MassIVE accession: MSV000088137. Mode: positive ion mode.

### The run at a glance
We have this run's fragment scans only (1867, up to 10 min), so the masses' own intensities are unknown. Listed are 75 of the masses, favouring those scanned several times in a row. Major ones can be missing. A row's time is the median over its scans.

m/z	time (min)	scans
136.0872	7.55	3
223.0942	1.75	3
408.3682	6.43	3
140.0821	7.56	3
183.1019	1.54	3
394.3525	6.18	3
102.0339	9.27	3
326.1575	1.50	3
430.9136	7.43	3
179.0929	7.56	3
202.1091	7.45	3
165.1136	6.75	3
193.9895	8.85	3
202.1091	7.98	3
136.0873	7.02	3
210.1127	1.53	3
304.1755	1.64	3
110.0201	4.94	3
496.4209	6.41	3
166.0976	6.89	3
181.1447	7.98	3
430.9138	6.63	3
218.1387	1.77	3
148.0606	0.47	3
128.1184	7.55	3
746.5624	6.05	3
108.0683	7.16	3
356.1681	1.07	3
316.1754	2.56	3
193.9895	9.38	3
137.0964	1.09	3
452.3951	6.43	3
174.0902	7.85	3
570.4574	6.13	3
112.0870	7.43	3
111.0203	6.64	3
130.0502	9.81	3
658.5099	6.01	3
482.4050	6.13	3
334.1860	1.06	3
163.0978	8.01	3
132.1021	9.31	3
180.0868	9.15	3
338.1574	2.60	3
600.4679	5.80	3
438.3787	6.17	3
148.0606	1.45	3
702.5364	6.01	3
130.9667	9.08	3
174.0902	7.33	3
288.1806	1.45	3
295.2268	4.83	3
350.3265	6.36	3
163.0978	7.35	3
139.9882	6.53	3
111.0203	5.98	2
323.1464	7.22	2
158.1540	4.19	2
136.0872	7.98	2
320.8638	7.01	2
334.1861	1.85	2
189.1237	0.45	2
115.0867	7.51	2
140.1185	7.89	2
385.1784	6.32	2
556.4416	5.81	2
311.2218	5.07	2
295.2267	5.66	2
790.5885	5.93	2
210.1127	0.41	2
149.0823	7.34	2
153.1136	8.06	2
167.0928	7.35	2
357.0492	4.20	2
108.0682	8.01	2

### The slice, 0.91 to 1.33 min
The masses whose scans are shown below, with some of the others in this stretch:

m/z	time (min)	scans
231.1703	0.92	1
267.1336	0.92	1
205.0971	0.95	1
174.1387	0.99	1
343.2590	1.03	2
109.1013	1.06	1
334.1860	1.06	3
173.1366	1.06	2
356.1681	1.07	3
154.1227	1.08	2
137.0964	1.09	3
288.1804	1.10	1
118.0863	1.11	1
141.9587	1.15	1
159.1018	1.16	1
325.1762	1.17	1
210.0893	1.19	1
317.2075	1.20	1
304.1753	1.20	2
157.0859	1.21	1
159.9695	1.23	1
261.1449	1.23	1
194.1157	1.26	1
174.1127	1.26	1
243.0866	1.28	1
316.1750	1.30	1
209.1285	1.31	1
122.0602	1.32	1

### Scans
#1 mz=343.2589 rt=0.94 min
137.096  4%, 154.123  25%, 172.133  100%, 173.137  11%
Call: The ion is C18H35N2O4+. Confidence 1.00. Class: Carboxylic acids and derivatives.
Peak assignments: 137.096 = C9H13O+; 154.123 = C9H16NO+; 172.133 = C9H18NO2+

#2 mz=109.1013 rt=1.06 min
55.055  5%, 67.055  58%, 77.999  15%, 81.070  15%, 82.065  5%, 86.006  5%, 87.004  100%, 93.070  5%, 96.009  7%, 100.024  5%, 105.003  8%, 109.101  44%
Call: The ion is C8H13+. Possibly formed in the source.

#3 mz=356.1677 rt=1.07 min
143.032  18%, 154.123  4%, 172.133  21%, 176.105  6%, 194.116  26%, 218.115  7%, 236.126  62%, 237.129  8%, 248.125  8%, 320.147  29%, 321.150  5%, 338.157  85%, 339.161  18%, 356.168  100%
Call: Ion C15H27NNaO7+, likely [M+Na]+ of C15H27NO7; structure open. Confidence 0.96.
Peak assignments: 143.032 = C4H8NaO4+; 154.123 = C9H16NO+; 172.133 = C9H18NO2+; 176.105 = C9H15NNaO+; 194.116 = C9H17NNaO2+; 218.115 = C11H17NNaO2+; 236.126 = C11H19NNaO3+; 248.125 = C12H19NNaO3+; 338.157 = C15H25NNaO6+; 356.168 = C15H27NNaO7+ precursor

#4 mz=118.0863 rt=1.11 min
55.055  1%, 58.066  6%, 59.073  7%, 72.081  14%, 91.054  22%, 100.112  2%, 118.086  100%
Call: The ion is C5H12NO2+. Confidence 1.00.
Peak assignments: 55.055 = C4H7+; 58.066 = C3H8N+; 72.081 = C4H10N+; 118.086 = C5H12NO2+ precursor

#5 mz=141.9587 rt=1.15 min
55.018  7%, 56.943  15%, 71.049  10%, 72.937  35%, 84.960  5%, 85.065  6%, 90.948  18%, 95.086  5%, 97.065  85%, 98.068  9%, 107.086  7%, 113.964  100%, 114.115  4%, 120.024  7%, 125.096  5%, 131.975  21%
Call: Likely iron adduct ion: FeC3H4NO2+. Confidence 0.97.

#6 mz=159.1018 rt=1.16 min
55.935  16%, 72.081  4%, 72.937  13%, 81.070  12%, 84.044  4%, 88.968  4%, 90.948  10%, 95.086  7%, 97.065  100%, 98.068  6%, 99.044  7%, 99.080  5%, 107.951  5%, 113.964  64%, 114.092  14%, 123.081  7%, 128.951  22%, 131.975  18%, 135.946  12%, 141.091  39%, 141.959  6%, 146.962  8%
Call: Ion C8H15O3+, likely [M+H]+ of C8H14O3; structure open. Much of the strong signal is not assigned to this ion.

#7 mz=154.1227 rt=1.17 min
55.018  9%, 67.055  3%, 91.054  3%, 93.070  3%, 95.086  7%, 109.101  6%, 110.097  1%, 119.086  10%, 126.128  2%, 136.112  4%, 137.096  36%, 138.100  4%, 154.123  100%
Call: The ion is C9H16NO+. Confidence 1.00.
Peak assignments: 55.018 = C3H3O+; 67.055 = C5H7+; 91.054 = C7H7+; 93.070 = C7H9+; 95.086 = C7H11+; 109.101 = C8H13+; 110.097 = C7H12N+; 119.086 = C9H11+; 126.128 = C8H16N+; 136.112 = C9H14N+; 137.096 = C9H13O+; 154.123 = C9H16NO+ precursor

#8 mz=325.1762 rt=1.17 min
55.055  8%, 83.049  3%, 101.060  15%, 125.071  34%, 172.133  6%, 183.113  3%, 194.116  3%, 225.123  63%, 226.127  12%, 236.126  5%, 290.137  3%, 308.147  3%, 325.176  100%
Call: Ranked ion formulas (unconfirmed): C16H25N2O5+, score 0.84. Top candidate: [M+H]+ of C16H24N2O5. Under C16H25N2O5+: fragment formulas: 225.123 C11H17N2O3+, 183.113 C9H15N2O2+, 172.133 C9H18NO2+, 125.071 C6H9N2O+, 101.060 C5H9O2+, 83.049 C5H7O+, 55.055 C4H7+.

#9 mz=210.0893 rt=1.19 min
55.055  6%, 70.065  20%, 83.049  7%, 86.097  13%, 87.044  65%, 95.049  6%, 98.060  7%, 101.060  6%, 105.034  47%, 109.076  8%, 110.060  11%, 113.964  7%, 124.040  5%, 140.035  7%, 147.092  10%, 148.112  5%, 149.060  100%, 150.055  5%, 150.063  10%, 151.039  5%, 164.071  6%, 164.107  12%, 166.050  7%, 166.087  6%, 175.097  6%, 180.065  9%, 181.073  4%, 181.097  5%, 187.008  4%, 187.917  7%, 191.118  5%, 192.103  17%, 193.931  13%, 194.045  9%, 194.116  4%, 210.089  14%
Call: By mass alone: 166.087 C9H12NO2+, 147.092 C9H11N2+, 140.035 C6H6NO3+, 110.060 C6H8NO+, 109.076 C6H9N2+, 101.060 C5H9O2+, 98.060 C5H8NO+, 95.049 C6H7O+, 87.044 C4H7O2+, 86.097 C5H12N+, 83.049 C5H7O+, 70.065 C4H8N+, 55.055 C4H7+. Often a marker: 70.065 (proline immonium); isomers are possible. Ranked ion formulas (unconfirmed): C7H17NO4P+, score 0.18; C8H17ClNO3+, score 0.08.

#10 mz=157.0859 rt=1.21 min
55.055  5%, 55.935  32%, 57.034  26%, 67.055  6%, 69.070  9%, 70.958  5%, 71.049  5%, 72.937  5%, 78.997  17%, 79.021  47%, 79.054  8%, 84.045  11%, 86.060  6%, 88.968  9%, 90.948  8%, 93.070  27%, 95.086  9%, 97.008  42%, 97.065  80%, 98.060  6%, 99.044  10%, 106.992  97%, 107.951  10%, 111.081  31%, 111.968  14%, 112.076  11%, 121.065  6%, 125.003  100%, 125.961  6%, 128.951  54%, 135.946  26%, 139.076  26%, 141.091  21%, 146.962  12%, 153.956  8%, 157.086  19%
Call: Ion C8H13O3+, likely [M+H]+ of C8H12O3; structure open. Much of the strong signal is not assigned to this ion.

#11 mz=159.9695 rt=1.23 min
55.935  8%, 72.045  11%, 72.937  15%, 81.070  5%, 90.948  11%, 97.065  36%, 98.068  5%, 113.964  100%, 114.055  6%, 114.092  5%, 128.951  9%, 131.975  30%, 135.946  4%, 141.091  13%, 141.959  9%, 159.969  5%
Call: Reads as inorganic or metal-containing ion. Confidence 0.80.

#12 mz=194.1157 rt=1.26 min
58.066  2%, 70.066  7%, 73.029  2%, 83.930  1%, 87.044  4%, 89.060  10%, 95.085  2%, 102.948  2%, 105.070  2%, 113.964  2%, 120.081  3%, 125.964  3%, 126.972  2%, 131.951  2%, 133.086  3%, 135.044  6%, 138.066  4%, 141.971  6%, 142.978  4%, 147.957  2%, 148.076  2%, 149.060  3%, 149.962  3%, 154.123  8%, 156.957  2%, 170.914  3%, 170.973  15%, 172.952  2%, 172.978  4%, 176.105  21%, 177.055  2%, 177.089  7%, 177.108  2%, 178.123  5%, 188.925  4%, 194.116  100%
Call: Ion C9H17NNaO2+, likely [M+Na]+ of C9H17NO2; structure open.

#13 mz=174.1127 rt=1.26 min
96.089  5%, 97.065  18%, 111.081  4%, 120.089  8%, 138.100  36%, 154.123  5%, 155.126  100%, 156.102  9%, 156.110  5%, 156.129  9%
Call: Elutes with scan 10, and together they fit one molecule, C8H12O3, as [M+H]+ there and [M+NH4]+ here. So this ion is probably C8H16NO3+.

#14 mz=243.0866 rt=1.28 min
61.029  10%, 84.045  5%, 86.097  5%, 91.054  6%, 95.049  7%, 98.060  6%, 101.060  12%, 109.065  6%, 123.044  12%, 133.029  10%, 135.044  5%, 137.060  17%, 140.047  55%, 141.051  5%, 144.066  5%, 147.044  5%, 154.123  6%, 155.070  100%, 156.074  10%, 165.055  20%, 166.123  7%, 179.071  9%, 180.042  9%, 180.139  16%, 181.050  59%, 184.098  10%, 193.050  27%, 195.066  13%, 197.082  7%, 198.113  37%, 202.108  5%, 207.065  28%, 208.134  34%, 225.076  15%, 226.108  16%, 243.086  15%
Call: Ion C11H15O6+, likely [M+H]+ of C11H14O6; structure open. Confidence 0.95.
Peak assignments: 61.029 = C2H5O2+; 91.054 = C7H7+; 95.049 = C6H7O+; 101.060 = C5H9O2+; 109.065 = C7H9O+; 123.044 = C7H7O2+; 133.029 = C8H5O2+; 135.044 = C8H7O2+; 137.060 = C8H9O2+; 140.047 = C7H8O3+•; 147.044 = C9H7O2+; 155.070 = C8H11O3+; 165.055 = C9H9O3+; 179.071 = C10H11O3+; 181.050 = C9H9O4+; 193.050 = C10H9O4+; 195.066 = C10H11O4+; 197.082 = C10H13O4+; 207.065 = C11H11O4+; 225.076 = C11H13O5+; 243.086 = C11H15O6+ precursor
Ranked candidates for C11H14O6 [M+H]+: 44% 2,3-dihydroxy-1-(4-hydroxy-3,5-dimethoxyphenyl)propan-1-one, COc1cc(C(=O)C(O)CO)cc(OC)c1O; 56% not listed

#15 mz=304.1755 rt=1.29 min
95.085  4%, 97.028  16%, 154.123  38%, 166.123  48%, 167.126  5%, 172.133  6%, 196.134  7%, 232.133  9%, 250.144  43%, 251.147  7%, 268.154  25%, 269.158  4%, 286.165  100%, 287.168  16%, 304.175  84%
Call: Ion C14H26NO6+, likely [M+H]+ of C14H25NO6; structure open. Confidence 1.00.
Peak assignments: 95.085 = C7H11+; 97.028 = C5H5O2+; 154.123 = C9H16NO+; 166.123 = C10H16NO+; 172.133 = C9H18NO2+; 196.134 = C11H18NO2+; 232.133 = C14H18NO2+; 250.144 = C14H20NO3+; 268.154 = C14H22NO4+; 286.165 = C14H24NO5+; 304.175 = C14H26NO6+ precursor
Ranked candidates for C14H25NO6 [M+H]+: 14% O=C(O)CC1(CNCC2(O)OCC(O)C2O)CCCCC1 (in silico); 3% CC(C)CC1CC(=O)N(CC2(O)OCC(O)C(O)C2O)C1; 83% not listed

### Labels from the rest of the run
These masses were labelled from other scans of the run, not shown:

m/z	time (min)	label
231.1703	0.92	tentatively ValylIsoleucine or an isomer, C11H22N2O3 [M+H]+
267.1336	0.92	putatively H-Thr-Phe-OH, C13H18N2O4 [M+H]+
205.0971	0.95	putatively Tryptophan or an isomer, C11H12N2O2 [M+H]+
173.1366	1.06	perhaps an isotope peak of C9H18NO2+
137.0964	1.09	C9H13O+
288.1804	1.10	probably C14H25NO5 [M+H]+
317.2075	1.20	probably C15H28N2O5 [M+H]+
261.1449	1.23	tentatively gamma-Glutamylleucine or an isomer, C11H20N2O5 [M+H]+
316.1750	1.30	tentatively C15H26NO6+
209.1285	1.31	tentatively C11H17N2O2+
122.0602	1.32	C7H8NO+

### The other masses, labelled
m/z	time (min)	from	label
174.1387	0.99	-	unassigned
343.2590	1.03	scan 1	C18H35N2O4+
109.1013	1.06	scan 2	probably C8H13+
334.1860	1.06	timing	probably [M+H]+ of the molecule that gives 356.1681 (C15H27NO7)
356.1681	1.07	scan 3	probably C15H27NO7 [M+Na]+
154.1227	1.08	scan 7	C9H16NO+
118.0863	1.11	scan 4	C5H12NO2+
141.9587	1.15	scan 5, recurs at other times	probably an iron adduct ion (perhaps background, or a peak's tail)
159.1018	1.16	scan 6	probably C8H14O3 [M+H]+ (the spectrum may be mixed)
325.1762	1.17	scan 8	unassigned
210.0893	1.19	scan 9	unassigned
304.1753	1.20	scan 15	probably C14H25NO6 [M+H]+
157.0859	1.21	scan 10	probably C8H12O3 [M+H]+ (the spectrum may be mixed)
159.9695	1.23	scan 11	probably an inorganic or metal-containing ion
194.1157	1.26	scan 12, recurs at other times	probably C9H17NO2 [M+Na]+ (perhaps background, or a peak's tail)
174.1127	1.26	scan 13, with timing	probably [M+NH4]+ of the molecule that gives 157.0859 (C8H12O3)
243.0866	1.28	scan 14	probably C11H14O6 [M+H]+

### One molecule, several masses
- At 1.07 min, 2 masses probably come from one molecule, C15H27NO7: 356.1681 [M+Na]+ and 334.1860 [M+H]+.
- At 1.21 min, 2 masses probably come from one molecule, C8H12O3: 157.0859 [M+H]+ and 174.1127 [M+NH4]+.